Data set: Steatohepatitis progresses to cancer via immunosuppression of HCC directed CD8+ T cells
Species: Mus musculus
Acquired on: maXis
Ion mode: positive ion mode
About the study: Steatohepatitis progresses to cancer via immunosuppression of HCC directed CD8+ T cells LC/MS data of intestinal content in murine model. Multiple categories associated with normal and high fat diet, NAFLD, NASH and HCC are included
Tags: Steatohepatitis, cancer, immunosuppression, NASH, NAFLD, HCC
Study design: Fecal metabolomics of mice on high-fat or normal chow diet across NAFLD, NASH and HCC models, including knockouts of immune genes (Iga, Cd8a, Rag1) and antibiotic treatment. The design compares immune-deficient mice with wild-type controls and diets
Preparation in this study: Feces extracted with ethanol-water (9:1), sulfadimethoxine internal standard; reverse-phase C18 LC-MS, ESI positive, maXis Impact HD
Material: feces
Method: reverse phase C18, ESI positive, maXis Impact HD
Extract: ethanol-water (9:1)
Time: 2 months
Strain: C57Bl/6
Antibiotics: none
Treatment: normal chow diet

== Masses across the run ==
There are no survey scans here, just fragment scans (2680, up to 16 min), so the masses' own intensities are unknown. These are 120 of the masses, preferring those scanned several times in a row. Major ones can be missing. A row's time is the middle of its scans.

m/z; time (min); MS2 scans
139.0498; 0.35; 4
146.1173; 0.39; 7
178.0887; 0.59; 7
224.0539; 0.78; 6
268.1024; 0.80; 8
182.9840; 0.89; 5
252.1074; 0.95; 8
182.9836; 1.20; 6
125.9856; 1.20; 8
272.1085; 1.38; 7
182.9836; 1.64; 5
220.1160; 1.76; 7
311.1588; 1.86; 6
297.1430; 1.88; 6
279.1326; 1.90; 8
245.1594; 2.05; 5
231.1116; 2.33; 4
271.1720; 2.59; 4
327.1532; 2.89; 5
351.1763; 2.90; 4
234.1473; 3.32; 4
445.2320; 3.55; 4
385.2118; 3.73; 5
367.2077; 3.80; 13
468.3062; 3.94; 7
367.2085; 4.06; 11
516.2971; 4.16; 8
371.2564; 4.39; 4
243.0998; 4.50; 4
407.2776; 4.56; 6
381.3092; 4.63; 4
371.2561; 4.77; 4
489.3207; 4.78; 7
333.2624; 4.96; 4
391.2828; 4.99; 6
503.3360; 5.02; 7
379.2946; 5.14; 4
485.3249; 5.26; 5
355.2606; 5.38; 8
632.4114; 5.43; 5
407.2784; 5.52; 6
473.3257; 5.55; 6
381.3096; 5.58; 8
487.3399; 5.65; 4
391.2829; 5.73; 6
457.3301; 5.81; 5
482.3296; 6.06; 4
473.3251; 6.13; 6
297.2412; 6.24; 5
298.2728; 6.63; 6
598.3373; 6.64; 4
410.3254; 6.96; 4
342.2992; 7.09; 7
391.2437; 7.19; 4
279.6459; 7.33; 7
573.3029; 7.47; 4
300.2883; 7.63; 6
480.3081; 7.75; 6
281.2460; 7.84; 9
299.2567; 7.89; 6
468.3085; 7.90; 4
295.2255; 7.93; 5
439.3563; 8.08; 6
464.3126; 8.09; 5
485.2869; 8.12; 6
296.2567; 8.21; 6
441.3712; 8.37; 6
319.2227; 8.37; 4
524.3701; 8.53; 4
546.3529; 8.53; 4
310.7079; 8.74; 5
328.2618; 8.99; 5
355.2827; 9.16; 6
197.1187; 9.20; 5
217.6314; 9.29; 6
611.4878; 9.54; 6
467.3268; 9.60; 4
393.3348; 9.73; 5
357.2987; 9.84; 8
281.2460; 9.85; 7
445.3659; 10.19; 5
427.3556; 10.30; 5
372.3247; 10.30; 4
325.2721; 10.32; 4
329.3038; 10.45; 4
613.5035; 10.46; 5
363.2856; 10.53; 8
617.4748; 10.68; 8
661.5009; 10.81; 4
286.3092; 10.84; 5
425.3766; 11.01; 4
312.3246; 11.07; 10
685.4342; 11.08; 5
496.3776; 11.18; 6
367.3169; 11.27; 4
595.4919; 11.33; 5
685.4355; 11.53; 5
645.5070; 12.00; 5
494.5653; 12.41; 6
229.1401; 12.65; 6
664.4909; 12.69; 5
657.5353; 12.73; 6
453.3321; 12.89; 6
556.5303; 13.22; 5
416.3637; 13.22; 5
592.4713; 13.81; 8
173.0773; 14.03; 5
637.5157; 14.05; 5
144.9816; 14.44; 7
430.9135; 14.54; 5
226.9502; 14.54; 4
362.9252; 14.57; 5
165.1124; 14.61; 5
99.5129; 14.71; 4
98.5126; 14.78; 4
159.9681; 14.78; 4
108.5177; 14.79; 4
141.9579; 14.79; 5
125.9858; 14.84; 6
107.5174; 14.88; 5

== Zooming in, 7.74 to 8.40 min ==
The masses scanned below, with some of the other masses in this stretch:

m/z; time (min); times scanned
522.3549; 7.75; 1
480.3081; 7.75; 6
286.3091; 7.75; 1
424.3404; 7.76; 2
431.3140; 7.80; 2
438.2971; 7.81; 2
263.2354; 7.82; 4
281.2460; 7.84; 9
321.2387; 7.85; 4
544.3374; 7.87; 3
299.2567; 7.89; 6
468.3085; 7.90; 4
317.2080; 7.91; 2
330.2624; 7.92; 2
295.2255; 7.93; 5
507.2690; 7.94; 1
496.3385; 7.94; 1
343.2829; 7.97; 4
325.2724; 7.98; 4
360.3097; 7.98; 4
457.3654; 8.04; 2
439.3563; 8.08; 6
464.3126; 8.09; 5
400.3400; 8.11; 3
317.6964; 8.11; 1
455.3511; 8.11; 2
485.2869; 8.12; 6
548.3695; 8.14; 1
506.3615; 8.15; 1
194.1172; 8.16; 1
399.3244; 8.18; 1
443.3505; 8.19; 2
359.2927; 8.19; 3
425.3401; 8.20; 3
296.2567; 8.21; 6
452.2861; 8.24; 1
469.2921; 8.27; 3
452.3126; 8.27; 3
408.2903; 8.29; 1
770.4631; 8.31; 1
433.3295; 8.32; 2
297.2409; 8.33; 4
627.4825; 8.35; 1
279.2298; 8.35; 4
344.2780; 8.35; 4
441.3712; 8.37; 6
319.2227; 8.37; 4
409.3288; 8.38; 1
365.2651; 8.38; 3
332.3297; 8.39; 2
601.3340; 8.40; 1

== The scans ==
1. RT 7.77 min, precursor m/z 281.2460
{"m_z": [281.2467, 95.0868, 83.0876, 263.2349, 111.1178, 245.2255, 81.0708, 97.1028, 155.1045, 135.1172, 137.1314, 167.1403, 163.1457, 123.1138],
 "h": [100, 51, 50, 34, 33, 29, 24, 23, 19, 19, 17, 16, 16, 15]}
Composition C18H33O2+; not identified further.
Peak formulas, by exact mass:
  81.0708 C6H9+
  95.0868 C7H11+
  111.1178 C8H15+
  135.1172 C10H15+
  137.1314 C10H17+
  155.1045 C9H15O2+
  163.1457 C12H19+
  245.2255 C18H29+
  263.2349 C18H31O+
  281.2467 precursor

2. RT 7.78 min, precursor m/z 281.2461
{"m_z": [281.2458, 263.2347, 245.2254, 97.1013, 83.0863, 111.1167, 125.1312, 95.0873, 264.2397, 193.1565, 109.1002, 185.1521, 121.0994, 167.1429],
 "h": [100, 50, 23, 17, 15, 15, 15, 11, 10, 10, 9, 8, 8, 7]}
Composition C18H33O2+; not identified further. Likely class: Fatty Acyls.
Peak formulas, by exact mass:
  83.0863 C6H11+
  97.1013 C7H13+
  109.1002 C8H13+
  111.1167 C8H15+
  121.0994 C9H13+
  125.1312 C9H17+
  167.1429 C11H19O+
  185.1521 C11H21O2+
  193.1565 C13H21O+
  245.2254 C18H29+
  263.2347 C18H31O+
  281.2458 precursor

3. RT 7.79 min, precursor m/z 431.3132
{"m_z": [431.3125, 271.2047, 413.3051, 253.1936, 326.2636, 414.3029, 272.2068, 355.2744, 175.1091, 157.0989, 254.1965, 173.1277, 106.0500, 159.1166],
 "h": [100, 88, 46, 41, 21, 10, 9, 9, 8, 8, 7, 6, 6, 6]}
C27H43O4+; most likely C27H42O4 as [M+H]+. No structure assigned.
Peak formulas, by exact mass:
  157.0989 C12H13+
  159.1166 C12H15+
  175.1091 C12H15O+
  253.1936 C19H25+
  271.2047 C19H27O+
  413.3051 C27H41O3+
  431.3125 precursor

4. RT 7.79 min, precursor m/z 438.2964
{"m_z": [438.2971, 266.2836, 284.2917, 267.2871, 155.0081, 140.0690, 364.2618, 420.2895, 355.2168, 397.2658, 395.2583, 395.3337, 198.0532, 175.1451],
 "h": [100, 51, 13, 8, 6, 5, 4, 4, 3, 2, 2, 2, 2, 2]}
C21H44NO6P, [M+H]+: LPE O-16:1 or an isomer (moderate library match). The chain is known only by its carbons and double bonds.
Peak formulas, by exact mass:
  155.0081 C3H8O5P+
  266.2836 C18H36N+
  284.2917 C18H38NO+
  364.2618 C18H39NO4P+
  420.2895 C21H43NO5P+
  438.2971 precursor

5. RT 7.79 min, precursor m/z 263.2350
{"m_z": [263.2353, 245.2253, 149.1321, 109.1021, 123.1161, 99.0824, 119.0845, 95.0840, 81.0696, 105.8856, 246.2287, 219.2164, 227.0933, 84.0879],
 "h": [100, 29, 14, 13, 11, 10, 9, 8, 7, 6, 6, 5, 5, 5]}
Composition C18H31O+; not identified further.
Peak formulas, by exact mass:
  81.0696 C6H9+
  95.0840 C7H11+
  109.1021 C8H13+
  119.0845 C9H11+
  123.1161 C9H15+
  149.1321 C11H17+
  245.2253 C18H29+
  263.2353 precursor

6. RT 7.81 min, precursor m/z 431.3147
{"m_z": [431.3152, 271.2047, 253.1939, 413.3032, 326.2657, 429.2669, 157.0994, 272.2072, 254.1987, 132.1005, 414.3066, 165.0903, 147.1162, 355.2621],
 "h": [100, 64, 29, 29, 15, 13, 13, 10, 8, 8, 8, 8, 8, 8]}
C27H43O4+; most likely C27H42O4 as [M+H]+. No structure assigned.
Peak formulas, by exact mass:
  147.1162 C11H15+
  157.0994 C12H13+
  165.0903 C10H13O2+
  253.1939 C19H25+
  271.2047 C19H27O+
  355.2621 C24H35O2+
  413.3032 C27H41O3+
  431.3152 precursor

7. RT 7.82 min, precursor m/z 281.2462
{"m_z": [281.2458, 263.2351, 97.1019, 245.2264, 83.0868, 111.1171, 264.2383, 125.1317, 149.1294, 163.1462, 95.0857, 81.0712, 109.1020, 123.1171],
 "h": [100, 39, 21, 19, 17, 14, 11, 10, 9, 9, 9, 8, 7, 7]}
Composition C18H33O2+; not identified further. Likely class: Fatty Acyls.
Peak formulas, by exact mass:
  81.0712 C6H9+
  83.0868 C6H11+
  95.0857 C7H11+
  97.1019 C7H13+
  109.1020 C8H13+
  111.1171 C8H15+
  123.1171 C9H15+
  125.1317 C9H17+
  163.1462 C12H19+
  245.2264 C18H29+
  263.2351 C18H31O+
  281.2458 precursor

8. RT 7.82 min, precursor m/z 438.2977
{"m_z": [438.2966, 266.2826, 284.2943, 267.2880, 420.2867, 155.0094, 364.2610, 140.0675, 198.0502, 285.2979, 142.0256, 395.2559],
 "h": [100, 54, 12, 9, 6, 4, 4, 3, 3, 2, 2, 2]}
Tentative: LPE O-16:1 (C21H44NO6P, [M+H]+). Double-bond position and branching are not determined.
Peak formulas, by exact mass:
  142.0256 C2H9NO4P+
  155.0094 C3H8O5P+
  198.0502 C5H13NO5P+
  266.2826 C18H36N+
  284.2943 C18H38NO+
  364.2610 C18H39NO4P+
  420.2867 C21H43NO5P+
  438.2966 precursor

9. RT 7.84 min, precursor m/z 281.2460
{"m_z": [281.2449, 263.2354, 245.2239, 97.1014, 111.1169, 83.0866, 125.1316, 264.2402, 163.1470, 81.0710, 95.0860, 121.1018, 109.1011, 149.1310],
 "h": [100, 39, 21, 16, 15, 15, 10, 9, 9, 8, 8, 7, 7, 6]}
Composition C18H33O2+; not identified further.
Peak formulas, by exact mass:
  81.0710 C6H9+
  83.0866 C6H11+
  95.0860 C7H11+
  97.1014 C7H13+
  109.1011 C8H13+
  111.1169 C8H15+
  121.1018 C9H13+
  125.1316 C9H17+
  149.1310 C11H17+
  163.1470 C12H19+
  245.2239 C18H29+
  263.2354 C18H31O+
  281.2449 precursor

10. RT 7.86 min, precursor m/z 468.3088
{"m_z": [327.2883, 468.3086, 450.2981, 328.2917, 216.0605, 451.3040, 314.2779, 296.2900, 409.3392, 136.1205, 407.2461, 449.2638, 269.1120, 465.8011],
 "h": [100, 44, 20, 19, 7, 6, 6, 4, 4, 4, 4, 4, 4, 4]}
lysophosphatidylethanolamine; LPE 17:0; C22H46NO7P; [M+H]+. Branching and the place of the chain on the backbone are not determined.
Peak formulas, by exact mass:
  216.0605 C5H15NO6P+
  296.2900 C19H38NO+
  327.2883 C20H39O3+
  450.2981 C22H45NO6P+
  468.3086 precursor

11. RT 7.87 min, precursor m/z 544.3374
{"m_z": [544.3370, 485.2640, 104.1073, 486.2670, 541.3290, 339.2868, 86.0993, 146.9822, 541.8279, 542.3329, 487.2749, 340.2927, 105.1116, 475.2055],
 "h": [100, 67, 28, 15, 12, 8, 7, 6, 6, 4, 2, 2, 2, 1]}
Level 3: C26H52NO7P | [M+Na]+ | LPC 18:1 or isomer. The chain is known only by its carbons and double bonds.
Peak formulas, by exact mass:
  104.1073 C5H14NO+
  485.2640 C23H43NaO7P+
  544.3370 precursor

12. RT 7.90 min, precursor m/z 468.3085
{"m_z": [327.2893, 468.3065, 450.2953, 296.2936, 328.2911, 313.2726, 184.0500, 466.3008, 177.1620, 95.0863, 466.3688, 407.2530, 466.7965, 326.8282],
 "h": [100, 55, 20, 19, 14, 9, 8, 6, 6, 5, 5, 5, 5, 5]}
LPE 17:0, C22H46NO7P, [M+H]+; lysophosphatidylethanolamine by its class-specific fragments.
Peak formulas, by exact mass:
  95.0863 C7H11+
  177.1620 C13H21+
  296.2936 C19H38NO+
  313.2726 C19H37O3+
  327.2893 C20H39O3+
  407.2530 C20H40O6P+
  450.2953 C22H45NO6P+
  468.3065 precursor

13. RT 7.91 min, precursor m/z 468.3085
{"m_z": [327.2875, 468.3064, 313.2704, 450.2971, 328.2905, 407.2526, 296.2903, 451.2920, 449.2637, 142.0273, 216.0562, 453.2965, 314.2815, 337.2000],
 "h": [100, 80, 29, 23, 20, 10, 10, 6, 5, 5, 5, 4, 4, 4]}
Lipid: LPE 17:0 (C22H46NO7P, [M+H]+). Branching and the place of the chain on the backbone are not determined.
Peak formulas, by exact mass:
  296.2903 C19H38NO+
  313.2704 C19H37O3+
  327.2875 C20H39O3+
  407.2526 C20H40O6P+
  450.2971 C22H45NO6P+
  468.3064 precursor

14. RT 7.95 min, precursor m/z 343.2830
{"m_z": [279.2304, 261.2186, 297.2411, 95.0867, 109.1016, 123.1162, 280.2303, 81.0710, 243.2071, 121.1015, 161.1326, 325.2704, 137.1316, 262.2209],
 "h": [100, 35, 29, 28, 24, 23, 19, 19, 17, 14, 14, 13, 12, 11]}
Composition C20H39O4+; not identified further. Likely class: Fatty Acyls.
Peak formulas, by exact mass:
  81.0710 C6H9+
  95.0867 C7H11+
  109.1016 C8H13+
  121.1015 C9H13+
  123.1162 C9H15+
  137.1316 C10H17+
  161.1326 C12H17+
  243.2071 C18H27+
  261.2186 C18H29O+
  279.2304 C18H31O2+
  297.2411 C18H33O3+
  325.2704 C20H37O3+

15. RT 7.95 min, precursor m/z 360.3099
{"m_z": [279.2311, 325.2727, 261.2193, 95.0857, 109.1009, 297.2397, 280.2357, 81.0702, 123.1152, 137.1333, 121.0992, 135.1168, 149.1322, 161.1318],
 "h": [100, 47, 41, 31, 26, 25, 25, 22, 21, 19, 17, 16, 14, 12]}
C20H42NO4+; most likely C20H38O4 as [M+NH4]+. No structure assigned.
Peak formulas, by exact mass:
  81.0702 C6H9+
  95.0857 C7H11+
  109.1009 C8H13+
  121.0992 C9H13+
  123.1152 C9H15+
  135.1168 C10H15+
  137.1333 C10H17+
  149.1322 C11H17+
  161.1318 C12H17+
  261.2193 C18H29O+
  279.2311 C18H31O2+
  297.2397 C18H33O3+
  325.2727 C20H37O3+

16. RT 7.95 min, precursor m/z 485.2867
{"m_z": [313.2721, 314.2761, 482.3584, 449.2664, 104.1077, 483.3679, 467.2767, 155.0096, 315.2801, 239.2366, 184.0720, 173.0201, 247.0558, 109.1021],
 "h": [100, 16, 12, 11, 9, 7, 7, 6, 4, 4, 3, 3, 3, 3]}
Level 3: C22H45O9P | [M+H]+ | LPG 16:0 or isomer. The spectrum gives chain length, not branching or attachment site.
Peak formulas, by exact mass:
  109.1021 C8H13+
  155.0096 C3H8O5P+
  173.0201 C3H10O6P+
  239.2366 C16H31O+
  313.2721 C19H37O3+
  449.2664 C22H42O7P+

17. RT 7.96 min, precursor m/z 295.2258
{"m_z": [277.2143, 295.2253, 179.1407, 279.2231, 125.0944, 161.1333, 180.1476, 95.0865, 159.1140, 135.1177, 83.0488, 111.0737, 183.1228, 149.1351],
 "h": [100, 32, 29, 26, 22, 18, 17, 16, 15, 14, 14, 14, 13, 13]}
Composition C18H31O3+; not identified further.
Peak formulas, by exact mass:
  83.0488 C5H7O+
  95.0865 C7H11+
  125.0944 C8H13O+
  135.1177 C10H15+
  161.1333 C12H17+
  179.1407 C12H19O+
  277.2143 C18H29O2+
  295.2253 precursor

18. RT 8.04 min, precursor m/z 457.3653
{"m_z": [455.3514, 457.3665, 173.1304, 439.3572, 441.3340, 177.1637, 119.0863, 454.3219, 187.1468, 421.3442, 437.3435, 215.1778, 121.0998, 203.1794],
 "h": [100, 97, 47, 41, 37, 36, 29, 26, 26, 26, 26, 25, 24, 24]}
Composition C30H49O3+; not identified further.
Peak formulas, by exact mass:
  119.0863 C9H11+
  121.0998 C9H13+
  173.1304 C13H17+
  177.1637 C13H21+
  187.1468 C14H19+
  203.1794 C15H23+
  215.1778 C16H23+
  421.3442 C30H45O+
  439.3572 C30H47O2+
  441.3340 C29H45O3+
  457.3665 precursor

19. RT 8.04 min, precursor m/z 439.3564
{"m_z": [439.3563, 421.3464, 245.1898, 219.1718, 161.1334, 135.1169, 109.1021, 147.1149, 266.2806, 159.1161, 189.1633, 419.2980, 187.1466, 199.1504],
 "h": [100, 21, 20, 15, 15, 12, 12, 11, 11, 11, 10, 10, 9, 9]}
Composition C30H47O2+; not identified further.
Peak formulas, by exact mass:
  109.1021 C8H13+
  135.1169 C10H15+
  147.1149 C11H15+
  159.1161 C12H15+
  161.1334 C12H17+
  187.1466 C14H19+
  189.1633 C14H21+
  219.1718 C15H23O+
  245.1898 C17H25O+
  421.3464 C30H45O+
  439.3563 precursor

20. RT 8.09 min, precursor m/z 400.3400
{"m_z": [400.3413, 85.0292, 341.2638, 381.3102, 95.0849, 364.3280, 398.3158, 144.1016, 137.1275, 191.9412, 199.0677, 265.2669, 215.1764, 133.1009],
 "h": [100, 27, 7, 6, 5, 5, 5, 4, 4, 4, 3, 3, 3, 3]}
Level 3: CAR 16:0 | C23H45NO4 | [M+H]+. The spectrum gives chain length, not branching or attachment site.
Peak formulas, by exact mass:
  85.0292 C4H5O2+
  95.0849 C7H11+
  133.1009 C10H13+
  144.1016 C7H14NO2+
  215.1764 C16H23+
  341.2638 C20H37O4+
  400.3413 precursor

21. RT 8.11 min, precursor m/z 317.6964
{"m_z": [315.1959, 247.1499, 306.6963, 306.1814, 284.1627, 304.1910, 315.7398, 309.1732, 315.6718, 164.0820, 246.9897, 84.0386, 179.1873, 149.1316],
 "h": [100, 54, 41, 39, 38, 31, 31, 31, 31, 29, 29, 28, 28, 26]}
No confident formula. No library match.

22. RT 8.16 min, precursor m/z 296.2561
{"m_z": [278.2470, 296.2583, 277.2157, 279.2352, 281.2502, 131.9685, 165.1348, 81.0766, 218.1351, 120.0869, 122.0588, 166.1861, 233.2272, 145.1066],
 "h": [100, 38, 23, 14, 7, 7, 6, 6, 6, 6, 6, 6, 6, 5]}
Best ion formula, uncertain: C18H34NO2+.
Peak formulas, by exact mass:
  122.0588 C7H8NO+
  233.2272 C17H29+
  278.2470 C18H32NO+
  296.2583 precursor

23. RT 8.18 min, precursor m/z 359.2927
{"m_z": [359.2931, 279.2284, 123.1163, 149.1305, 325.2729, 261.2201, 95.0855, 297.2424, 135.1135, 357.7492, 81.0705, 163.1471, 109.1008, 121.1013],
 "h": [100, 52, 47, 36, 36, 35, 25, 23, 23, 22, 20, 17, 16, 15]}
Composition C24H39O2+; not identified further.
Peak formulas, by exact mass:
  81.0705 C6H9+
  95.0855 C7H11+
  109.1008 C8H13+
  121.1013 C9H13+
  123.1163 C9H15+
  149.1305 C11H17+
  163.1471 C12H19+
  261.2201 C18H29O+
  279.2284 C18H31O2+
  359.2931 precursor

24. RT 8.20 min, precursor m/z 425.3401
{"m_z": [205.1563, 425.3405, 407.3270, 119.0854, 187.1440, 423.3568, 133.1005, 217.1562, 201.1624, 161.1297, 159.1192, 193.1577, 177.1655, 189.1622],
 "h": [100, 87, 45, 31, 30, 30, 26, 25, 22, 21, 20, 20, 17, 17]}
Composition C29H45O2+; not identified further.
Peak formulas, by exact mass:
  119.0854 C9H11+
  133.1005 C10H13+
  189.1622 C14H21+
  193.1577 C13H21O+
  201.1624 C15H21+
  205.1563 C14H21O+
  217.1562 C15H21O+
  407.3270 C29H43O+
  425.3405 precursor

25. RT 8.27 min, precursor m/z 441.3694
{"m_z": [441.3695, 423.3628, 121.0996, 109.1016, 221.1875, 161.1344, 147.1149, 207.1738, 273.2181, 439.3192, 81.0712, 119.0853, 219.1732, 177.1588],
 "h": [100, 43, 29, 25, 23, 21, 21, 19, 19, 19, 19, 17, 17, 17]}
Composition C30H49O2+; not identified further.
Peak formulas, by exact mass:
  81.0712 C6H9+
  109.1016 C8H13+
  119.0853 C9H11+
  121.0996 C9H13+
  147.1149 C11H15+
  207.1738 C14H23O+
  219.1732 C15H23O+
  221.1875 C15H25O+
  273.2181 C19H29O+
  423.3628 C30H47O+
  441.3695 precursor

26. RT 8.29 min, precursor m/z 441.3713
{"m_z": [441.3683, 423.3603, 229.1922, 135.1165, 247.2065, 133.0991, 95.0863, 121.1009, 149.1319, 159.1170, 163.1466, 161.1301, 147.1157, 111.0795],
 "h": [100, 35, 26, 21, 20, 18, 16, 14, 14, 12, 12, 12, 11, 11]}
Composition C30H49O2+; not identified further.
Peak formulas, by exact mass:
  95.0863 C7H11+
  111.0795 C7H11O+
  121.1009 C9H13+
  133.0991 C10H13+
  135.1165 C10H15+
  147.1157 C11H15+
  149.1319 C11H17+
  159.1170 C12H15+
  161.1301 C12H17+
  163.1466 C12H19+
  229.1922 C17H25+
  247.2065 C17H27O+
  423.3603 C30H47O+
  441.3683 precursor
Possible structures (probability):
  Soyaspongenol C, CC1(C)C=CC2(C)CCC3(C)C(=CCC4C5(C)CCC(O)C(C)(CO)C5CCC43C)C2C1 as [M+H]+: 22%
  CC1C(=O)CCC2C1(C)CCC1C2(C)CCC2(C)C3CC(C)(CO)CCC3(CO)CCC12C as [M+H-H2O]+: 3%
  none of these: 75%

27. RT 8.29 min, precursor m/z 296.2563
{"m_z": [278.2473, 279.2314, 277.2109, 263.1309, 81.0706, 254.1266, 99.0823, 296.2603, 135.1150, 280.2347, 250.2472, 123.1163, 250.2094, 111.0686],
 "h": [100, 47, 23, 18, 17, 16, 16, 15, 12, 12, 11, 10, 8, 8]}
Composition C18H34NO2+; not identified further.
Peak formulas, by exact mass:
  81.0706 C6H9+
  123.1163 C9H15+
  135.1150 C10H15+
  278.2473 C18H32NO+
  279.2314 C18H31O2+
  296.2603 precursor

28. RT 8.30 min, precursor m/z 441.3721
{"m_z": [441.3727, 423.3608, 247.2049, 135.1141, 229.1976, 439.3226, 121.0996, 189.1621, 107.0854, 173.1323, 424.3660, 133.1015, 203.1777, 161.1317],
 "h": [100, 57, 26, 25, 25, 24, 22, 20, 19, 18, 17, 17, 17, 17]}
Composition C30H49O2+; not identified further.
Peak formulas, by exact mass:
  107.0854 C8H11+
  121.0996 C9H13+
  133.1015 C10H13+
  161.1317 C12H17+
  173.1323 C13H17+
  189.1621 C14H21+
  203.1777 C15H23+
  247.2049 C17H27O+
  423.3608 C30H47O+
  441.3727 precursor
Possible structures for C30H48O2 [M+H]+ (probability):
  Soyaspongenol C, CC1(C)C=CC2(C)CCC3(C)C(=CCC4C5(C)CCC(O)C(C)(CO)C5CCC43C)C2C1: 8%
  Karounidiol, CC1(CO)CCC2(C)CCC3(C)C4=CCC5C(C)(CCC(O)C5(C)C)C4=CCC3(C)C2C1: 6%
  none of these: 86%

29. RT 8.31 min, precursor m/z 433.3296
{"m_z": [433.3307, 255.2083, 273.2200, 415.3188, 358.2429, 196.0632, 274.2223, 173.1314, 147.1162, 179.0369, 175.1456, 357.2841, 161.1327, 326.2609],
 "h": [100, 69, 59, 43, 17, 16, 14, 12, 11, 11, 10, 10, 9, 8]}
Composition C27H45O4+; not identified further.
Peak formulas, by exact mass:
  147.1162 C11H15+
  161.1327 C12H17+
  173.1314 C13H17+
  175.1456 C13H19+
  255.2083 C19H27+
  273.2200 C19H29O+
  415.3188 C27H43O3+
  433.3307 precursor
Possible structures for C27H44O4 [M+H]+ (probability):
  CC1COC(C2(O)OC3CC4C5CCC6CC(O)CCC6(C)C5CCC4(C)C3C2C)C1: 15%
  CC1COC2(OC3CC4C5CCC6CC(O)CCC6(C)C5CCC4(C)C3C2C)C1CO: 10%
  CC1COC2(OC3CC4C5CCC6CC(O)CCC6(C)C5CCC4(C)C3C2C)C(O)C1: 5%
  Barbourgenin, CC1C2C(CC3C4CCC5CC(O)CCC5(C)C4CCC32C)OC12CCC(CO)CO2: 4%
  none of these: 66%

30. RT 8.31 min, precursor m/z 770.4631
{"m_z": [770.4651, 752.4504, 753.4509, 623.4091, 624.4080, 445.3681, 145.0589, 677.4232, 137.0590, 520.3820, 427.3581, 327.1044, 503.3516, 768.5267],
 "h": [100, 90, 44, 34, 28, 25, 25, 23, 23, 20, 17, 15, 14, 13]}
Mass differences fit H2O to 752.4504, C6H10O4 to 624.4080. By mass alone: 145.0589 C5H9N2O3+. No confident formula. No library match.

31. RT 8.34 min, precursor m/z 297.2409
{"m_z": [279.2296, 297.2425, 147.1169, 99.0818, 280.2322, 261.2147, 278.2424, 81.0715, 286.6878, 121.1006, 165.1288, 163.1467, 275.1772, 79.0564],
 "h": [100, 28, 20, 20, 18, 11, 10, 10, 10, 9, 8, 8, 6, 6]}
C18H33O3+; most likely C18H32O3 as [M+H]+. No structure assigned.
Peak formulas, by exact mass:
  99.0818 C6H11O+
  121.1006 C9H13+
  147.1169 C11H15+
  163.1467 C12H19+
  279.2296 C18H31O2+
  297.2425 precursor

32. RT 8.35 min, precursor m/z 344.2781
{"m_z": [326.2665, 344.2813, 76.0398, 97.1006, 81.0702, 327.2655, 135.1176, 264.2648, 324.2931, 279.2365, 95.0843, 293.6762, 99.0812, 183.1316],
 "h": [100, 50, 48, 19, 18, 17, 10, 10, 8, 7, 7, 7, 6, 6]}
Composition C19H38NO4+; not identified further.
Peak formulas, by exact mass:
  76.0398 C2H6NO2+
  81.0702 C6H9+
  95.0843 C7H11+
  97.1006 C7H13+
  99.0812 C6H11O+
  135.1176 C10H15+
  264.2648 C18H34N+
  326.2665 C19H36NO3+
  344.2813 precursor

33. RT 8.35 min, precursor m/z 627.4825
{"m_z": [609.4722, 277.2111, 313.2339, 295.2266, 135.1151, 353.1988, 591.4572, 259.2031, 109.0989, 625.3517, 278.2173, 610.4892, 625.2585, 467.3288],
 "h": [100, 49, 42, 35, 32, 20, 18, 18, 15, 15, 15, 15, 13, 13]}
Best ion formula, uncertain: C34H68NaO8+. This scan alone may not settle the call.
Peak formulas, by exact mass:
  277.2111 C16H30NaO2+
  295.2266 C18H31O3+
  467.3288 C25H48NaO6+
  609.4722 C34H66NaO7+

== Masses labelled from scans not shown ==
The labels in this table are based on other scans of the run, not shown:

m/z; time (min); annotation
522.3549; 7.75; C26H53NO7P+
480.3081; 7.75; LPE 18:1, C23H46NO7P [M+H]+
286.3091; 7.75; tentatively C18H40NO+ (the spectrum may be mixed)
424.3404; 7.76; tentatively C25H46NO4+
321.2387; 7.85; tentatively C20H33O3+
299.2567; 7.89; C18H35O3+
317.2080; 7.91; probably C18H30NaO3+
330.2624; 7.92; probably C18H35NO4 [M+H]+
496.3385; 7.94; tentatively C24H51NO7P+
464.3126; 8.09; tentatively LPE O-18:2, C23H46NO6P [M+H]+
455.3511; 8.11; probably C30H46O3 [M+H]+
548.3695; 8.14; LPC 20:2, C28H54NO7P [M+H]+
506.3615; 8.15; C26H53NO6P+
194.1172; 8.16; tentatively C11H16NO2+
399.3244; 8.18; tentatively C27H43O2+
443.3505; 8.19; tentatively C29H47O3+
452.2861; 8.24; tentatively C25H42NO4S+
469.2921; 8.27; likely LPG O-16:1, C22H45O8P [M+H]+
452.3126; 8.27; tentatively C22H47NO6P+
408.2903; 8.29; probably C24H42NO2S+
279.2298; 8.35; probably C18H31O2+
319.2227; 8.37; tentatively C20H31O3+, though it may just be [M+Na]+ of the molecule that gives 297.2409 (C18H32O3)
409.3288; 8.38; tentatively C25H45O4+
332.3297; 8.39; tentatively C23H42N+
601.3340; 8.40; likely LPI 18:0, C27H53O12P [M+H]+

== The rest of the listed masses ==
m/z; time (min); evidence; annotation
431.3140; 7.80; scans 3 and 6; probably C27H42O4 [M+H]+
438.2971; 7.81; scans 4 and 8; tentatively LPE O-16:1 or an isomer, C21H44NO6P [M+H]+
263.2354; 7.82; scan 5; C18H31O+
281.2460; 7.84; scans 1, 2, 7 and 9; C18H33O2+
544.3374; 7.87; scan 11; tentatively LPC 18:1 or an isomer, C26H52NO7P [M+Na]+
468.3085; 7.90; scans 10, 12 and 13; LPE 17:0, C22H46NO7P [M+H]+
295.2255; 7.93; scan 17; C18H31O3+
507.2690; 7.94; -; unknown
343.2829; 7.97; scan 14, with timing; probably [M+H]+ of the molecule that gives 360.3097 (C20H38O4)
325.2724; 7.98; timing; probably [M+H-H2O]+ of the molecule that gives 360.3097 (C20H38O4)
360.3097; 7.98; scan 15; probably C20H38O4 [M+NH4]+
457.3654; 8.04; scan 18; C30H49O3+
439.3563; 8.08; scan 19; C30H47O2+
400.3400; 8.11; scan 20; CAR 16:0, C23H45NO4 [M+H]+
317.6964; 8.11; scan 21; unknown
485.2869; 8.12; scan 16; tentatively LPG 16:0 or an isomer, C22H45O9P [M+H]+
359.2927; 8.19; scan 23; C24H39O2+
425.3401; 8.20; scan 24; C29H45O2+
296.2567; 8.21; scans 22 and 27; tentatively C18H34NO2+
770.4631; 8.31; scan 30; unknown
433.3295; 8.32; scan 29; C27H45O4+
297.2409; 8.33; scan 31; probably C18H32O3 [M+H]+
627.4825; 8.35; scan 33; tentatively C34H68NaO8+
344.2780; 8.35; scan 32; C19H38NO4+
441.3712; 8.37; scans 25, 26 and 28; C30H49O2+
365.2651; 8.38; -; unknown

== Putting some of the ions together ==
- At 7.98 min, 3 masses probably come from one molecule, C20H38O4: 360.3097 [M+NH4]+, 343.2829 [M+H]+ and 325.2724 [M+H-H2O]+.